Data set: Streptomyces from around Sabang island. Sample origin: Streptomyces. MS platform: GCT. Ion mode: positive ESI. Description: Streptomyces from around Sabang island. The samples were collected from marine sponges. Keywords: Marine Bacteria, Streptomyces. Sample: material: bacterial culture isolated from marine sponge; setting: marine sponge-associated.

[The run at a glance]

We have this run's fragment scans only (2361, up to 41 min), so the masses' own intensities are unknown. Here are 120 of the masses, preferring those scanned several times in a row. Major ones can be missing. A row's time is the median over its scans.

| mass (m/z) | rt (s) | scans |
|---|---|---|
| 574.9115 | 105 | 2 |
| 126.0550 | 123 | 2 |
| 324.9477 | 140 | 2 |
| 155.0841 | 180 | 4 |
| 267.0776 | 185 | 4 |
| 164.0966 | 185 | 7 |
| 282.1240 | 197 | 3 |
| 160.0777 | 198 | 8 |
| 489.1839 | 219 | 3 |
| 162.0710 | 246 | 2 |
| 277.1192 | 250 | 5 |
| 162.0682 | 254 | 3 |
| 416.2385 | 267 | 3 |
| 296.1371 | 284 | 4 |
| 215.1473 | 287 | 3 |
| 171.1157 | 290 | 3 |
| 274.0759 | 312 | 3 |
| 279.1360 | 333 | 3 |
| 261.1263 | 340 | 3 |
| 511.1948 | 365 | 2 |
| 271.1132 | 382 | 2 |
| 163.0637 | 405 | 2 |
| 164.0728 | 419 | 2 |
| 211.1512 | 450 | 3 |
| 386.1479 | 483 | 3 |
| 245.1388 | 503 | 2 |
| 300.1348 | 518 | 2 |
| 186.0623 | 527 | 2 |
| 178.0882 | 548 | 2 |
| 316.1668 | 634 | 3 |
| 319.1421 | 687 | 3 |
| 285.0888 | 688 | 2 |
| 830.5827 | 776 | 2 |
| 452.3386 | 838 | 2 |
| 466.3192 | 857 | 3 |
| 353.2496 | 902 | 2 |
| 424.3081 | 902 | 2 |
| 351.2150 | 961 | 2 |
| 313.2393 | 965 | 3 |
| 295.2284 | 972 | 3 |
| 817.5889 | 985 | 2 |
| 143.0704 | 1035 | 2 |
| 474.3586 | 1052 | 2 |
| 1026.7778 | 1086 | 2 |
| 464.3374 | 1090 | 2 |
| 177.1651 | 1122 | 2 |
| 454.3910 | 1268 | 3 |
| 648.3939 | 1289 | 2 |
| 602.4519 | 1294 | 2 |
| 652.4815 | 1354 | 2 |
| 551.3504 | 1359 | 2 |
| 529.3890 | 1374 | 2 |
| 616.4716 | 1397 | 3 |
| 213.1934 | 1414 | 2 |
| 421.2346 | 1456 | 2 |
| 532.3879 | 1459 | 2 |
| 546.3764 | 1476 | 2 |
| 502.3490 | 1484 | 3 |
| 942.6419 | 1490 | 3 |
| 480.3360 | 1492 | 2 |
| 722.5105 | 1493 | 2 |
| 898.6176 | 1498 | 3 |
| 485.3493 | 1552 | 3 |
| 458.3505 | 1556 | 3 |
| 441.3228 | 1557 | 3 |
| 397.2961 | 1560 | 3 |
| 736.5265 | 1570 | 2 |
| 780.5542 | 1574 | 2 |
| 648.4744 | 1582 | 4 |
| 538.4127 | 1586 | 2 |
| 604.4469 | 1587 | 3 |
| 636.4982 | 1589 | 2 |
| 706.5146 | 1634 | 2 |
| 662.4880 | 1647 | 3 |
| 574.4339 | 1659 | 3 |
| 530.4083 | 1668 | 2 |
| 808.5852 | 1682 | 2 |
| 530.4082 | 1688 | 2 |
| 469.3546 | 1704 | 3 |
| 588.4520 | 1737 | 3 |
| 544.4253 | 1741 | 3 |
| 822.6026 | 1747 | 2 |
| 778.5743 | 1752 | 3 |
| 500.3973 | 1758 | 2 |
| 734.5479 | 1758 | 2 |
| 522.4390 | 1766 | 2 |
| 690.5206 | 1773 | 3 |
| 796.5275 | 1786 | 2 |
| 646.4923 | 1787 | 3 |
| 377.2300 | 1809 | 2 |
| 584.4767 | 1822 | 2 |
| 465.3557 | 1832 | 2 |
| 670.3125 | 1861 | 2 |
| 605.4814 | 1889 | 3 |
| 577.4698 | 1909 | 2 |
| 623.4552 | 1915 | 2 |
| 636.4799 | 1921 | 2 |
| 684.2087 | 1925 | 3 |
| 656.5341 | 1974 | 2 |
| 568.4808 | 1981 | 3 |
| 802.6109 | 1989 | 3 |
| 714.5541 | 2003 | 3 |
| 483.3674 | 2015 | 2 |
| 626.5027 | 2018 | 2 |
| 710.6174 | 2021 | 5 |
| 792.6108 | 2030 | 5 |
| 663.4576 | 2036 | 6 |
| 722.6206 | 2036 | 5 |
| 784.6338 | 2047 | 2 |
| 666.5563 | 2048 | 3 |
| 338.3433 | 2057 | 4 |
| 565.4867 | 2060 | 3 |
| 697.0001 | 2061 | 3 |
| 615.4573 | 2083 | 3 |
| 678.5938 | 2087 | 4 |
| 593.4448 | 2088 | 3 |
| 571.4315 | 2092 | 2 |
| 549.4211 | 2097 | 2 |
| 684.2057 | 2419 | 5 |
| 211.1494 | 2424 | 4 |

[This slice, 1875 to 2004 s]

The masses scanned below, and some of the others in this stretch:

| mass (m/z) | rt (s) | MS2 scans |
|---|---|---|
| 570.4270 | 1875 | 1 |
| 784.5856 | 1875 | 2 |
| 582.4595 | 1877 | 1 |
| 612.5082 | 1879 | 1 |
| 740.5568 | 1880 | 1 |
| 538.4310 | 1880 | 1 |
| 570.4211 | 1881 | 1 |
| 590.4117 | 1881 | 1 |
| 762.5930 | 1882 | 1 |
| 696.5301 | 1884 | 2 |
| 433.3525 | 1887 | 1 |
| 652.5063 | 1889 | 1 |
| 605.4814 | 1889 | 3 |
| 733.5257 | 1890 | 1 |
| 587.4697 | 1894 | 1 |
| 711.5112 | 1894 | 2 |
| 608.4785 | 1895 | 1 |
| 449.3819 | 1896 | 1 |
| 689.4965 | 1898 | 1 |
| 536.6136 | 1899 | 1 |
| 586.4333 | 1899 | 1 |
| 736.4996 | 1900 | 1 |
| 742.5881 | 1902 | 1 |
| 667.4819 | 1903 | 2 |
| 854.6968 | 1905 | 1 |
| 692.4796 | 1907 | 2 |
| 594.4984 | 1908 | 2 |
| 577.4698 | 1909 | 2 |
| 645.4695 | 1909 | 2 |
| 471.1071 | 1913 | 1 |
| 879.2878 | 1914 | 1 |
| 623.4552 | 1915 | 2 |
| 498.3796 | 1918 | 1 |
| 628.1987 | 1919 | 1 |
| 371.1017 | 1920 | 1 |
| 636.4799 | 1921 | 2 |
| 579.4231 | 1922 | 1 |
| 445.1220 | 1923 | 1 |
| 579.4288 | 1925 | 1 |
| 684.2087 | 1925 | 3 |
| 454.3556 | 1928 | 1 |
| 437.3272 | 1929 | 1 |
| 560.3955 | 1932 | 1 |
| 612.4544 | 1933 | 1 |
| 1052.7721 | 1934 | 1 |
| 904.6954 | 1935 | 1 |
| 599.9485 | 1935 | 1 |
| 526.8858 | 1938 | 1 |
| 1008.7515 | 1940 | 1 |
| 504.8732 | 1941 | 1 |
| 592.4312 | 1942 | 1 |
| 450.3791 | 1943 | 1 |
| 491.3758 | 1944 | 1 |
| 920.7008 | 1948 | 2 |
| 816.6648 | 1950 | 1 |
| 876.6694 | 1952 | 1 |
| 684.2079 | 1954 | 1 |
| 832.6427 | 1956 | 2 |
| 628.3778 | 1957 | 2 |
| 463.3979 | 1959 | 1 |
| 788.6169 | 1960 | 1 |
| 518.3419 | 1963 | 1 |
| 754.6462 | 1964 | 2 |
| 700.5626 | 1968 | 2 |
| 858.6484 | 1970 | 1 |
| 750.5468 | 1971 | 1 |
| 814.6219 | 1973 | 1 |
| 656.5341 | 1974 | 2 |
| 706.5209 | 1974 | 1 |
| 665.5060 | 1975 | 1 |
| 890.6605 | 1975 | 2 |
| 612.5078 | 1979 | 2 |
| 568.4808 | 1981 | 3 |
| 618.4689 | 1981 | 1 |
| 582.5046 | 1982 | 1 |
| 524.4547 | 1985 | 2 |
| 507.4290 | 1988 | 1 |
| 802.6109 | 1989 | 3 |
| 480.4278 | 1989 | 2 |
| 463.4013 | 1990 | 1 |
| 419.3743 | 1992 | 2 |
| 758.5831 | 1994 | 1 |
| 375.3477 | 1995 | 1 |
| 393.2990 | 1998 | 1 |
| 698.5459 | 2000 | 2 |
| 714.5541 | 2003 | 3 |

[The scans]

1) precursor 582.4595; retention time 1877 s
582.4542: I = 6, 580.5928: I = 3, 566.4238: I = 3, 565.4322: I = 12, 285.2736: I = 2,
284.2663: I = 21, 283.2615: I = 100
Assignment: Precursor loses NH3 to 565.4322.

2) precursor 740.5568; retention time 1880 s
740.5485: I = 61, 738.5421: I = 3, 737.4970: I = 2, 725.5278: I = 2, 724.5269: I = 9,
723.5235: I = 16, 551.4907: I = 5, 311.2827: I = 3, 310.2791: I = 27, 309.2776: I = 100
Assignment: Likely formula C38H74O12 ([M+NH4]+, ion C38H78NO12+). Estimated probability 0.92.
Assigned peaks: 309.2776 = C20H37O2+; 723.5235 = C38H75O12+ (loss of NH3); 724.5269 = C37H74NO12+ (loss of CH4); 740.5485 = precursor
Ranked candidates for C38H74O12 [M+NH4]+: CCCCCCCCC=CCCCCCCCC(=O)OCCOCCOCCOCCOCCOCCOCCOCCOCCOCCO (in silico) 0.19; something else 0.81

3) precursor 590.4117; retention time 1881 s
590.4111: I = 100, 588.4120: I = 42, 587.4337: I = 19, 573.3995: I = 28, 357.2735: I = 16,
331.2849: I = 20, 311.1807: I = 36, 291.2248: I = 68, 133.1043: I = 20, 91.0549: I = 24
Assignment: Small ions: 91.0549 C7H7+. Commonly read as 91.0549 (benzyl or tropylium), though other structures fit.

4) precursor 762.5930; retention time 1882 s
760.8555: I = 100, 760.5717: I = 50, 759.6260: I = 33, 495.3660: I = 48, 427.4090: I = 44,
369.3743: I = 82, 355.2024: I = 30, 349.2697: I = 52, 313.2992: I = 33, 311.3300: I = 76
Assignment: Unknown.

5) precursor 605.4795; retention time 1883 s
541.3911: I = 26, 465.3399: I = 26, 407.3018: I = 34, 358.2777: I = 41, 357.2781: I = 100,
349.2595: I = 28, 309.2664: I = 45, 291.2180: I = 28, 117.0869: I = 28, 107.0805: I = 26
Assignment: Best ion formula, uncertain: C37H65O6+. A better scan would help confirm this. Some main peaks are unassigned, so the spectrum may be mixed.

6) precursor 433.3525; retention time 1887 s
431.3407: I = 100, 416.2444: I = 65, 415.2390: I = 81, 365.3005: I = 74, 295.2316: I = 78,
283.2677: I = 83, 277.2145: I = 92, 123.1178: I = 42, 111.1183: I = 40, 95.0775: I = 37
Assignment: Small ions: 123.1178 C9H15+, 111.1183 C8H15+.

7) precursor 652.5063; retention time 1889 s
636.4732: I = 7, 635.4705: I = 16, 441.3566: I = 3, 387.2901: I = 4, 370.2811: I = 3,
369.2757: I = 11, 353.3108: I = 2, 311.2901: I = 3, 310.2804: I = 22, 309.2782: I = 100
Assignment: Tentatively CCCCCCCCC=CCCCCCCCC(=O)OCCOCCOCCOCCOCCOCCOCCOCCO or a related isomer (C34H66O10, [M+NH4]+). Estimated probability 0.59.
Assigned peaks: 309.2782 = C20H37O2+; 635.4705 = C34H67O10+ (loss of NH3)

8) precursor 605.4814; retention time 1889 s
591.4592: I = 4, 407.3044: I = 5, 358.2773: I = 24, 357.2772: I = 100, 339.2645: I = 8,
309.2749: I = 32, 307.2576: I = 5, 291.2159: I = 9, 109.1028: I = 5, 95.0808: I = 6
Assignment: Best ion formula, uncertain: C37H65O6+. Estimated probability 0.87.
Assigned peaks: 291.2159 = C15H31O5+; 357.2772 = C24H37O2+; 591.4592 = C36H63O6+ (loss of CH2)

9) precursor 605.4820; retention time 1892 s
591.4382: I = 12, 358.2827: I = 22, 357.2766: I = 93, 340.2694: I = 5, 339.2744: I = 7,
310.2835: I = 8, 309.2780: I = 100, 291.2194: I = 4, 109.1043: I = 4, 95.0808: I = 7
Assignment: Best ion formula, uncertain: C37H65O6+.

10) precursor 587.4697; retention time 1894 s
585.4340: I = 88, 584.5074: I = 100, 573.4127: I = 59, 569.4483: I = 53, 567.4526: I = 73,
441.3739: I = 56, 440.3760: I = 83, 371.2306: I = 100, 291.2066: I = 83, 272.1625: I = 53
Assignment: Best ion formula, uncertain: C37H63O5+. This ion alone may not settle the call. Some main peaks are unassigned, so the spectrum may be mixed.

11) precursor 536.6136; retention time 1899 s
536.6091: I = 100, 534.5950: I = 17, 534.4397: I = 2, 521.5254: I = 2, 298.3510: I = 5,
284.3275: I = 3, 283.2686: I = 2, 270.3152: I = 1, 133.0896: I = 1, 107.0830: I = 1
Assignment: Tentative formulas, best first: C37H78N+, score 0.12.

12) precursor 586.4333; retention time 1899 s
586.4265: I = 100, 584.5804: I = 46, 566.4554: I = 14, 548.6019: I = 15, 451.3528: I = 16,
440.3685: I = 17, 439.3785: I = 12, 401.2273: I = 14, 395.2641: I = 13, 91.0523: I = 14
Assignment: Unassigned.

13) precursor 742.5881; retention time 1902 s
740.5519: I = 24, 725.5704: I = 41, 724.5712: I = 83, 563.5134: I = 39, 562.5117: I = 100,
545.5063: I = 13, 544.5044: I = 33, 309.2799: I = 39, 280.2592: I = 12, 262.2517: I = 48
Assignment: Likely formula C42H79NO9 ([M+H]+, ion C42H80NO9+). Estimated probability 0.84.
Assigned peaks: 262.2517 = C18H32N+; 309.2799 = C20H37O2+; 562.5117 = C40H66O+•; 724.5712 = C42H78NO8+ (loss of H2O)

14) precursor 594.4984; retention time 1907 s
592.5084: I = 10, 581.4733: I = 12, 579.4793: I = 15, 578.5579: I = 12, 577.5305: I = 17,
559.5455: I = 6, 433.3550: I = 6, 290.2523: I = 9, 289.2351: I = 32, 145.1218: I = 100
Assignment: Likely formula C32H64O8 ([M+NH4]+, ion C32H68NO8+). A better scan would help confirm this. Estimated probability 0.85.
Assigned peaks: 145.1218 = C8H17O2+; 433.3550 = C24H49O6+ (loss of C8H19NO2)
Ranked candidates for C32H64O8 [M+NH4]+: 1,6,11,16,21,26,31,36-octaoxacyclotetracontane, C1CCOCCCCOCCCCOCCCCOCCCCOCCCCOCCCCOCCCCOC1 0.34; something else 0.66

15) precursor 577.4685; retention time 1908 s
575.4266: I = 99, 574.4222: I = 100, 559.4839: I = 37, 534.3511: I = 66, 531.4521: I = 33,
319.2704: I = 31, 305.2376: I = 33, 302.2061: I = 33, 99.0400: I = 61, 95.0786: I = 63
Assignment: Comes out with scan 14, and together they fit one molecule, C32H64O8, as [M+NH4]+ there and [M+H]+ here. So this ion is probably C32H65O8+.

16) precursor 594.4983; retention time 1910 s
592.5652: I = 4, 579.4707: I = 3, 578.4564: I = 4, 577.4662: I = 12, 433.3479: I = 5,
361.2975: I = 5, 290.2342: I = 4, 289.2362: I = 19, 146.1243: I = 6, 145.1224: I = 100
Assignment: Likely formula C32H64O8 ([M+NH4]+, ion C32H68NO8+). Estimated probability 0.90.
Assigned peaks: 145.1224 = C8H17O2+; 289.2362 = C16H33O4+; 290.2342 = C15H32NO4+; 361.2975 = C20H41O5+; 577.4662 = C32H65O8+ (loss of NH3)
Ranked candidates for C32H64O8 [M+NH4]+: 1,6,11,16,21,26,31,36-octaoxacyclotetracontane, C1CCOCCCCOCCCCOCCCCOCCCCOCCCCOCCCCOCCCCOC1 0.38; something else 0.62

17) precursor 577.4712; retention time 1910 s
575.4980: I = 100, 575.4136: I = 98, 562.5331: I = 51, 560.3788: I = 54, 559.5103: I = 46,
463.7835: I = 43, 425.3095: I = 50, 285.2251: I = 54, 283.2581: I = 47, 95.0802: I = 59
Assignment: Elutes with scan 14, and together they fit one molecule, C32H64O8, as [M+NH4]+ there and [M+H]+ here. So this ion is probably C32H65O8+.

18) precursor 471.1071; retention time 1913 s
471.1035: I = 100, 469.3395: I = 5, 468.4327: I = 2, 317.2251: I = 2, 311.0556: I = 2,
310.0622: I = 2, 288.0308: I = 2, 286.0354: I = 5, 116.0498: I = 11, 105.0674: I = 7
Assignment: Small ions: 116.0498 C8H6N+.

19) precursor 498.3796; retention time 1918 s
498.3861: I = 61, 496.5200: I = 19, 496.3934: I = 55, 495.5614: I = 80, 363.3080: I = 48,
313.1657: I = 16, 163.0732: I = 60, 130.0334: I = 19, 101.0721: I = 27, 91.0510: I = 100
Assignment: Small ions: 101.0721 C4H9N2O+.

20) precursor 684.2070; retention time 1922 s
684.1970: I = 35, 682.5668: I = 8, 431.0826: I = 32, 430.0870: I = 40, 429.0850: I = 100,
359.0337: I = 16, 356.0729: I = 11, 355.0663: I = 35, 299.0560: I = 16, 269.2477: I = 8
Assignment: Likely siloxane background ion. Estimated probability 0.95.

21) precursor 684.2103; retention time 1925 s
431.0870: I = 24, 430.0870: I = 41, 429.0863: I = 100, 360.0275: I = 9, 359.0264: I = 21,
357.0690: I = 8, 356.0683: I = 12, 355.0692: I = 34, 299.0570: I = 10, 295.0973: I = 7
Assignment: Likely siloxane background ion. A better scan would help confirm this. Estimated probability 0.93.

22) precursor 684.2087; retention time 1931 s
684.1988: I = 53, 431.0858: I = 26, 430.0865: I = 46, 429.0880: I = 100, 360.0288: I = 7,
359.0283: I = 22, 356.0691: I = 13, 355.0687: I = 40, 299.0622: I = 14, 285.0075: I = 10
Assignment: Likely siloxane background ion. Estimated probability 0.95.

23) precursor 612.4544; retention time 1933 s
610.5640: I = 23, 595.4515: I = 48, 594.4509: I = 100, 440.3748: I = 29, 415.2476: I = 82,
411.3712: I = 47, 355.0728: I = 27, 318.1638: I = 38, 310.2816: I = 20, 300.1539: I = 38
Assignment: Unknown.

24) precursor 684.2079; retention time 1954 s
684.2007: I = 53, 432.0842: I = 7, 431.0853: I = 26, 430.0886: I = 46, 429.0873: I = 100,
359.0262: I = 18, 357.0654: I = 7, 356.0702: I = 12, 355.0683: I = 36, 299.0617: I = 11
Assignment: Likely siloxane background ion. Estimated probability 0.95.

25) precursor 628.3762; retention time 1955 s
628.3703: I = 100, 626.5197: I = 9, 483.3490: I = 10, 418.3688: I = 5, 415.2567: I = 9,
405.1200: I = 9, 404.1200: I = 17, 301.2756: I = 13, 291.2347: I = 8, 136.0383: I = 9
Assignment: No annotation.

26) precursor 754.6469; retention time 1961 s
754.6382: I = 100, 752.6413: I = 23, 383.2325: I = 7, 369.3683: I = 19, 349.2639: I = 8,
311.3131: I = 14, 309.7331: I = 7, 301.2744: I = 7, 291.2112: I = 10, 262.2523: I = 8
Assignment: Unassigned.

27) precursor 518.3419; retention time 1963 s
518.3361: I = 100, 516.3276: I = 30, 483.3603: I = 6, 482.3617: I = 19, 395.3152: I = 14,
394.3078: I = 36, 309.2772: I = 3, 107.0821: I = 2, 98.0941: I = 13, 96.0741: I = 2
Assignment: Precursor loses HCl to 482.3617.

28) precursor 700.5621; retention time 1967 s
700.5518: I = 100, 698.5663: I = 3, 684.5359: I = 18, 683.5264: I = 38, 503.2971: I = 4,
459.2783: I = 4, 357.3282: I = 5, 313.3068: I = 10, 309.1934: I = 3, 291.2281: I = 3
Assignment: Best ion formula, uncertain: C36H78NO11+. A better scan would help confirm this.

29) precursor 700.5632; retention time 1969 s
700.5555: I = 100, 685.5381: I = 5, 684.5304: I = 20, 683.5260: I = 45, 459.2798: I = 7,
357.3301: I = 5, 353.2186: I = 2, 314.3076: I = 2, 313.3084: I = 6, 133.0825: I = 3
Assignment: Best ion formula, uncertain: C36H78NO11+.

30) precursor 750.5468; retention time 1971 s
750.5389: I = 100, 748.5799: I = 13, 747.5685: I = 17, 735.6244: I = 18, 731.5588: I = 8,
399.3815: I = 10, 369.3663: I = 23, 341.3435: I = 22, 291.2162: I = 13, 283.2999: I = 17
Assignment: Tentatively the lipid PE 38:4 (C43H78NO8P, [M+H-H2O]+).

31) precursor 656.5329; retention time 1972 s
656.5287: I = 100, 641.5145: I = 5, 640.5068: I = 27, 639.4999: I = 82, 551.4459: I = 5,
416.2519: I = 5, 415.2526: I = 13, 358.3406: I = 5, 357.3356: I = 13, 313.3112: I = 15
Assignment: Best ion formula, uncertain: C34H74NO10+.

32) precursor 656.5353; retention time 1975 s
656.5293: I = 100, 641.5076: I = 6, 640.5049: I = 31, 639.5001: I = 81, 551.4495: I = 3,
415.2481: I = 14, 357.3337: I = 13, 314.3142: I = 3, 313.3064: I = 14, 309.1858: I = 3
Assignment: Best ion formula, uncertain: C34H74NO10+.

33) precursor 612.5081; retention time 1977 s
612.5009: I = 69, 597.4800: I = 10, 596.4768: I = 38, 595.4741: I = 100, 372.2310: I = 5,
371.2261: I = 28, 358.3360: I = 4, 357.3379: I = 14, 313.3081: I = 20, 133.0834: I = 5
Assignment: Best ion formula, uncertain: C32H70NO9+.

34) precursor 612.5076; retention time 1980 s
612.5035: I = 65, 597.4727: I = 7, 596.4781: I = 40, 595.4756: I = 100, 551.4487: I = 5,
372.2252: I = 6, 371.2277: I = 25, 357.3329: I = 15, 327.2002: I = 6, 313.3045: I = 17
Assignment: Best ion formula, uncertain: C32H70NO9+. Estimated probability 0.81.
Assigned peaks: 327.2002 = C14H31O8+; 371.2277 = C16H35O9+; 372.2252 = C15H34NO9+; 595.4756 = C32H67O9+ (loss of NH3); 612.5035 = precursor

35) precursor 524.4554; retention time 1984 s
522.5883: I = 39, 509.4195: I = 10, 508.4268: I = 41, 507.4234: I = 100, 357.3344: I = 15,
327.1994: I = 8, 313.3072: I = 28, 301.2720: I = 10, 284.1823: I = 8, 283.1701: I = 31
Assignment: Composition C28H62NO7+; not identified further. A better scan would help confirm this.

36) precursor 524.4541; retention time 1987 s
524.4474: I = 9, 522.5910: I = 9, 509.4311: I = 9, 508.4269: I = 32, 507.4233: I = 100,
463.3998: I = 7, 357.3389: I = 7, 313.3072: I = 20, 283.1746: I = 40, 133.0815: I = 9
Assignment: Tentatively CCCCCCCCCCCCCCCCOCCOCCOCCOCCOCCOCCO or a related isomer (C28H58O7, [M+NH4]+). Estimated probability 0.52.
Assigned peaks: 283.1746 = C12H27O7+; 463.3998 = C26H55O6+ (loss of C2H7NO); 507.4233 = C28H59O7+ (loss of NH3); 524.4474 = precursor

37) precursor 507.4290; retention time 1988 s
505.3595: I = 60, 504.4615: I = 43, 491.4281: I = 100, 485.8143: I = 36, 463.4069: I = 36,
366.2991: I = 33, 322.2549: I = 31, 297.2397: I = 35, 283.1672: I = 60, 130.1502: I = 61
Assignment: Comes out with scan 36, and the two masses fit one molecule, C28H58O7, as [M+NH4]+ there and [M+H]+ here. So this ion is probably C28H59O7+.

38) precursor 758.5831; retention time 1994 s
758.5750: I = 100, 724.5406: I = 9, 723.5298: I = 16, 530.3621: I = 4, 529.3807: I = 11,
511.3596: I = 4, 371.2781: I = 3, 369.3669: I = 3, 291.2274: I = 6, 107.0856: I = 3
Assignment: Small ions: 107.0856 C8H11+.

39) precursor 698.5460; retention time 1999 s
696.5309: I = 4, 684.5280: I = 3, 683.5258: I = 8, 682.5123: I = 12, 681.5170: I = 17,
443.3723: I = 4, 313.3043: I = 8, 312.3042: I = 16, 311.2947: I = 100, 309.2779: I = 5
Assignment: Tentatively CCCCCCCCCCCCCCCCCC(=O)OCCOCCOCCOCCOCCOCCOCCOCCOCCO or a related isomer (C36H72O11, [M+NH4]+). Estimated probability 0.66.
Assigned peaks: 309.2779 = C20H37O2+; 311.2947 = C20H39O2+; 681.5170 = C36H73O11+ (loss of NH3); 682.5123 = C35H72NO11+ (loss of CH4)

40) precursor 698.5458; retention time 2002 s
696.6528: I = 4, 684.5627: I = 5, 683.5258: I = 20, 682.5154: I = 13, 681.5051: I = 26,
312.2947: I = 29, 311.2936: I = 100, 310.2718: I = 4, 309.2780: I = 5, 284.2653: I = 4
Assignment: Likely formula C36H72O11 ([M+NH4]+, ion C36H76NO11+). Estimated probability 0.75.
Assigned peaks: 309.2780 = C20H37O2+; 311.2936 = C20H39O2+; 682.5154 = C35H72NO11+ (loss of CH4)
Ranked candidates for C36H72O11 [M+NH4]+: CCCCCCCCCCCCCCCCCC(=O)OCCOCCOCCOCCOCCOCCOCCOCCOCCO 0.38; something else 0.62

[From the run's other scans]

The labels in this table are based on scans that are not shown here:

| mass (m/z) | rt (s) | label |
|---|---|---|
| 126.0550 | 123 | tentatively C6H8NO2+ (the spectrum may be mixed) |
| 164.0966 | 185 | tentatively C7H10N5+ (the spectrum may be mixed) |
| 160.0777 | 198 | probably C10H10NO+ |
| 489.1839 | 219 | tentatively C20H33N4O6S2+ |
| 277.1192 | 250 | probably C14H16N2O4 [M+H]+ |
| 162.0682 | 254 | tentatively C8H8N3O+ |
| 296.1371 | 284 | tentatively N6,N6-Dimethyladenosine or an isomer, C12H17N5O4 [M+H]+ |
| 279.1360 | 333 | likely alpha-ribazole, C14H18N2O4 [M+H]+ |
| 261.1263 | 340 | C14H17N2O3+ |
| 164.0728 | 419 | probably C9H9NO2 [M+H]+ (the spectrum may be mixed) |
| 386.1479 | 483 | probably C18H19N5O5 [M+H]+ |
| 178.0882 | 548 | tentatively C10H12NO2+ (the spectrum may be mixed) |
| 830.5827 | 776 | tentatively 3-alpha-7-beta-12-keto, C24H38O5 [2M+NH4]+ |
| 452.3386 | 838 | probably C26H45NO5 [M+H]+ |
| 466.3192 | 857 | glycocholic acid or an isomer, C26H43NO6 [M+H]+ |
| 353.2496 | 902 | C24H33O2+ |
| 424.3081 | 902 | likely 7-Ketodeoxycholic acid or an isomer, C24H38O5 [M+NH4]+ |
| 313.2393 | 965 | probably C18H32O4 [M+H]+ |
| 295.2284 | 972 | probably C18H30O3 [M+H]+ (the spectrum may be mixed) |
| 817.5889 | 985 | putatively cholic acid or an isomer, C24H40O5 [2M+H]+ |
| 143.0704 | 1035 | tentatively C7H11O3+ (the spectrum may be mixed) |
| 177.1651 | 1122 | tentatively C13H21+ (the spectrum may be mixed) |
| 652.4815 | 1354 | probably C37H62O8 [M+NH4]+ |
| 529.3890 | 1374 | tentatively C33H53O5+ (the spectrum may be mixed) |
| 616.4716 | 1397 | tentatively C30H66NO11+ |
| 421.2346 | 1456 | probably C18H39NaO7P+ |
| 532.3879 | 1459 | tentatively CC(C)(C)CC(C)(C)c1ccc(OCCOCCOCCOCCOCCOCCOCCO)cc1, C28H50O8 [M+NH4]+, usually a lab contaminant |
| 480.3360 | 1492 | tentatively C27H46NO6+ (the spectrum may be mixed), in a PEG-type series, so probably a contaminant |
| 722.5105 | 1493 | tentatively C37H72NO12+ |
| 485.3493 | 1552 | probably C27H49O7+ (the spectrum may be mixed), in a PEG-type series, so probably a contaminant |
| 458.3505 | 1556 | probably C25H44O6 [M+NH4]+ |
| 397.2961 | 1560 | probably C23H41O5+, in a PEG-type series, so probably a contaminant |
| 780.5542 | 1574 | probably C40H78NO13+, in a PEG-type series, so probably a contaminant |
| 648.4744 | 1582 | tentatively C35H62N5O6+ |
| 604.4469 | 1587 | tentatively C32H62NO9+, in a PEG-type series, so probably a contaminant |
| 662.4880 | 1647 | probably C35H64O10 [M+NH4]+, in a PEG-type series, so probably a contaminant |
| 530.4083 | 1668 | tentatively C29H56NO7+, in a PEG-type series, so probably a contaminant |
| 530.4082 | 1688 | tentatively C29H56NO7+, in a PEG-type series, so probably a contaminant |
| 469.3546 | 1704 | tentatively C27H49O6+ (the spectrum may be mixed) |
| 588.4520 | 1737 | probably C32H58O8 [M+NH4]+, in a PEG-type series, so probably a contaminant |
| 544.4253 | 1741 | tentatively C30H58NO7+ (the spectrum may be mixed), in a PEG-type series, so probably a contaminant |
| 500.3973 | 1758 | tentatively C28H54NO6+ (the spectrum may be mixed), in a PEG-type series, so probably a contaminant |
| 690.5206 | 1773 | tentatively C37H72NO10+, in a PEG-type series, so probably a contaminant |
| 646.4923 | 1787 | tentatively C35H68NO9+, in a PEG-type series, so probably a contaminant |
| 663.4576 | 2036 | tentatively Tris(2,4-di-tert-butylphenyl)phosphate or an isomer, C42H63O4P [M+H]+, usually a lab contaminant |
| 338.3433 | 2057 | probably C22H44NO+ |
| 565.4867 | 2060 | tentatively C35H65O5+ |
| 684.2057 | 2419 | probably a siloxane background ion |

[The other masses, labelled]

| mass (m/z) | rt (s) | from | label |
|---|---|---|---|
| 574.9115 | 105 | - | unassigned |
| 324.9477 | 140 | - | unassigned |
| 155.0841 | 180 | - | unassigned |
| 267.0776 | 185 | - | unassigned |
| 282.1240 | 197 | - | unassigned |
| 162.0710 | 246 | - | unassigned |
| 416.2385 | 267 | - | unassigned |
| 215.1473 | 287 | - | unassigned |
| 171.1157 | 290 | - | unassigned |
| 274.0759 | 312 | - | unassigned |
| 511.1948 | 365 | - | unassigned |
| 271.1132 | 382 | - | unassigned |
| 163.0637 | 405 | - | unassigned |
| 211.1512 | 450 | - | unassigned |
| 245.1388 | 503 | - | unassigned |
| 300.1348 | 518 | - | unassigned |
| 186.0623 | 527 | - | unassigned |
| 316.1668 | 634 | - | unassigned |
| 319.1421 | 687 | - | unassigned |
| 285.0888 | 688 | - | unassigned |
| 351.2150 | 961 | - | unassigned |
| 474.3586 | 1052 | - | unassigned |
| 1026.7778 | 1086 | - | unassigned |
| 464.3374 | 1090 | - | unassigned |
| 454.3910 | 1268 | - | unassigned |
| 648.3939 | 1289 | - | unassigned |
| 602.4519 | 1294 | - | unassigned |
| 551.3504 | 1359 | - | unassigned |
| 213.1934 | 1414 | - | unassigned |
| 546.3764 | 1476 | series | likely an ethoxylated polymer, one of a series 44.026 Da apart in neutral mass |
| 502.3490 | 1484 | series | likely an ethoxylated polymer, one of a series 44.026 Da apart in neutral mass |
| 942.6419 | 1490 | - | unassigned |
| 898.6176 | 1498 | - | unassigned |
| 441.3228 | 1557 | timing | probably [M+H]+ of the molecule that gives 458.3505 (C25H44O6) |
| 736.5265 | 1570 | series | likely an ethoxylated polymer, one of a series 44.026 Da apart in neutral mass |
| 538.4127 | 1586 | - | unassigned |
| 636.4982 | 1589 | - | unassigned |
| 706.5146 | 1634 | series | likely an ethoxylated polymer, one of a series 44.026 Da apart in neutral mass |
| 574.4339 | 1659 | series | likely an ethoxylated polymer, one of a series 44.026 Da apart in neutral mass |
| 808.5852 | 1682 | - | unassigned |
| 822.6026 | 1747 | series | likely an ethoxylated polymer, one of a series 44.026 Da apart in neutral mass |
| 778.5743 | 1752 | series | likely an ethoxylated polymer, one of a series 44.026 Da apart in neutral mass |
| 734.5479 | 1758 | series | likely an ethoxylated polymer, one of a series 44.026 Da apart in neutral mass |
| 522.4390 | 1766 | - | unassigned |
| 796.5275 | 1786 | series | likely an ethoxylated polymer, one of a series 44.026 Da apart in neutral mass |
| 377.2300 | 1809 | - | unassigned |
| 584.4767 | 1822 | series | likely an ethoxylated polymer, one of a series 44.026 Da apart in neutral mass |
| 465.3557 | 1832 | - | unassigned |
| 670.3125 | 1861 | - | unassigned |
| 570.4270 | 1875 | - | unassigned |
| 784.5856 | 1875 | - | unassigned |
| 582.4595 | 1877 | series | likely an ethoxylated polymer, one of a series 44.026 Da apart in neutral mass |
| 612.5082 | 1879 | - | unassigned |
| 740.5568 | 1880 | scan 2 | probably C38H74O12 [M+NH4]+ |
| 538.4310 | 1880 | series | likely an ethoxylated polymer, one of a series 44.026 Da apart in neutral mass |
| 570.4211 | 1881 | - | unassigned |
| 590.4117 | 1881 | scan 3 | unassigned |
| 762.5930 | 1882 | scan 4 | unassigned |
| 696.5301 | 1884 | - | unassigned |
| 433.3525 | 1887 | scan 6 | unassigned |
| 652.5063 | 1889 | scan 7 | tentatively CCCCCCCCC=CCCCCCCCC(=O)OCCOCCOCCOCCOCCOCCOCCOCCO or an isomer, C34H66O10 [M+NH4]+, usually a lab contaminant |
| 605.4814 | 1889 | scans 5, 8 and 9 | tentatively C37H65O6+ (the spectrum may be mixed) |
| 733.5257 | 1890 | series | likely an ethoxylated polymer, one of a series 44.026 Da apart in neutral mass |
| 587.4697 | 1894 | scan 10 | tentatively C37H63O5+ (the spectrum may be mixed) |
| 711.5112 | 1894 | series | likely an ethoxylated polymer, one of a series 44.026 Da apart in neutral mass |
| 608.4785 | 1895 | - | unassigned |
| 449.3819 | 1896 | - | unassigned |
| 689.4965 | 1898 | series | likely an ethoxylated polymer, one of a series 44.026 Da apart in neutral mass |
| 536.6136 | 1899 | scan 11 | unassigned |
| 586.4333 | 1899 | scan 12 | unassigned |
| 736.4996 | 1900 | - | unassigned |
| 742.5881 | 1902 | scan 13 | probably C42H79NO9 [M+H]+ |
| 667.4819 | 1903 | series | likely an ethoxylated polymer, one of a series 44.026 Da apart in neutral mass |
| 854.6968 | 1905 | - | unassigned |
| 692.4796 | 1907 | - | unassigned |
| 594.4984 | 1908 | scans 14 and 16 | probably C32H64O8 [M+NH4]+ |
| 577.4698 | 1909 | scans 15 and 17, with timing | probably [M+H]+ of the molecule that gives 594.4984 (C32H64O8) |
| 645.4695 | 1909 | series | likely an ethoxylated polymer, one of a series 44.026 Da apart in neutral mass |
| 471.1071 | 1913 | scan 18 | unassigned |
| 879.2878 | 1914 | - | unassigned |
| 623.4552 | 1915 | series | likely an ethoxylated polymer, one of a series 44.026 Da apart in neutral mass |
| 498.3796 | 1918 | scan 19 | unassigned |
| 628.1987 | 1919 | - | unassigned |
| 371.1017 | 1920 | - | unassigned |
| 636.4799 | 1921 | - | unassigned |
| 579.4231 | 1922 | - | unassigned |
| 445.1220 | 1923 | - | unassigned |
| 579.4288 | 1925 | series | likely an ethoxylated polymer, one of a series 44.026 Da apart in neutral mass |
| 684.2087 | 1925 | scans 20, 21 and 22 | probably a siloxane background ion |
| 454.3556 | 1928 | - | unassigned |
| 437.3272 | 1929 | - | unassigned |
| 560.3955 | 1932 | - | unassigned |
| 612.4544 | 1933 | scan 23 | unassigned |
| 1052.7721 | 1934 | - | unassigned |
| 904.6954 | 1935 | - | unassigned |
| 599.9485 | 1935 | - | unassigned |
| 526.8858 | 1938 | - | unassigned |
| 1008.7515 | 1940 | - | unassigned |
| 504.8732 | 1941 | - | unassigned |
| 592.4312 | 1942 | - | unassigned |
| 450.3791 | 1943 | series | likely an ethoxylated polymer, one of a series 44.026 Da apart in neutral mass |
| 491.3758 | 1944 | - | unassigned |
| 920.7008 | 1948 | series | likely an ethoxylated polymer, one of a series 44.026 Da apart in neutral mass |
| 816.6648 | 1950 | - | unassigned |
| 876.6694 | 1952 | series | likely an ethoxylated polymer, one of a series 44.026 Da apart in neutral mass |
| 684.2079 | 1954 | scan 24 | probably a siloxane background ion |
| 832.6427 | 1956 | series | likely an ethoxylated polymer, one of a series 44.026 Da apart in neutral mass |
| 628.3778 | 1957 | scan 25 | unassigned |
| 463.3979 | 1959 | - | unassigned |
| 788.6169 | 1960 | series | likely an ethoxylated polymer, one of a series 44.026 Da apart in neutral mass |
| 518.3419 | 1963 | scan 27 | unassigned |
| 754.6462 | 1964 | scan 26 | unassigned |
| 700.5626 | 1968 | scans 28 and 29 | tentatively C36H78NO11+, in a PEG-type series, so probably a contaminant |
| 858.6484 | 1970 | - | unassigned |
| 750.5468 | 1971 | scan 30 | tentatively PE 38:4, C43H78NO8P [M+H-H2O]+ |
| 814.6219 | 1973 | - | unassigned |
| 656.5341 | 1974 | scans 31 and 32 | tentatively C34H74NO10+, in a PEG-type series, so probably a contaminant |
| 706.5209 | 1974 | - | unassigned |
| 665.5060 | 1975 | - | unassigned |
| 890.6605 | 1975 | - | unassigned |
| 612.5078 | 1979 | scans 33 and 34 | tentatively C32H70NO9+, in a PEG-type series, so probably a contaminant |
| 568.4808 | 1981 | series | likely an ethoxylated polymer, one of a series 44.026 Da apart in neutral mass |
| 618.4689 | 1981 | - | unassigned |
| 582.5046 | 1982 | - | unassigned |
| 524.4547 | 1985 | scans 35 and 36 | tentatively CCCCCCCCCCCCCCCCOCCOCCOCCOCCOCCOCCO or an isomer, C28H58O7 [M+NH4]+, usually a lab contaminant |
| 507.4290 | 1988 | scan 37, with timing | probably [M+H]+ of the molecule that gives 524.4547 (tentatively CCCCCCCCCCCCCCCCOCCOCCOCCOCCOCCOCCO or an isomer), usually a lab contaminant |
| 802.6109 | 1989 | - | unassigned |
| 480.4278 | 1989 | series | likely an ethoxylated polymer, one of a series 44.026 Da apart in neutral mass |
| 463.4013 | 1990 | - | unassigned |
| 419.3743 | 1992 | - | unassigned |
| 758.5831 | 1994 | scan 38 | unassigned |
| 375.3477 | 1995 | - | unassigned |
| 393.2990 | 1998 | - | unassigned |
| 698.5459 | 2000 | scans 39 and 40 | tentatively CCCCCCCCCCCCCCCCCC(=O)OCCOCCOCCOCCOCCOCCOCCOCCOCCO or an isomer, C36H72O11 [M+NH4]+, usually a lab contaminant |
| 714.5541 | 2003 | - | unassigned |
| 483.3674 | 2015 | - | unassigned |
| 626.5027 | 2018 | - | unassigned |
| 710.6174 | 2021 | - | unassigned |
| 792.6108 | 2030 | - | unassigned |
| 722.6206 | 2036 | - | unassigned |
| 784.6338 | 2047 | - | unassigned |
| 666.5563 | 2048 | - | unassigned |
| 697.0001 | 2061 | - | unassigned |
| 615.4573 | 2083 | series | likely an ethoxylated polymer, one of a series 44.026 Da apart in neutral mass |
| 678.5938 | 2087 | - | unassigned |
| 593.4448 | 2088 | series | likely an ethoxylated polymer, one of a series 44.026 Da apart in neutral mass |
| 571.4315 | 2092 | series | likely an ethoxylated polymer, one of a series 44.026 Da apart in neutral mass |
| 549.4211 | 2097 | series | likely an ethoxylated polymer, one of a series 44.026 Da apart in neutral mass |
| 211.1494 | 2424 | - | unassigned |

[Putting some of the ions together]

- At 1556 s, 2 masses probably come from one molecule, C25H44O6: 458.3505 [M+NH4]+ and 441.3228 [M+H]+.
- At 1908 s, 2 masses probably come from one molecule, C32H64O8: 594.4984 [M+NH4]+ and 577.4698 [M+H]+.
- At 1985 s, 2 masses probably come from one molecule, tentatively CCCCCCCCCCCCCCCCOCCOCCOCCOCCOCCOCCO or an isomer (C28H58O7), usually a lab contaminant: 524.4547 [M+NH4]+ and 507.4290 [M+H]+.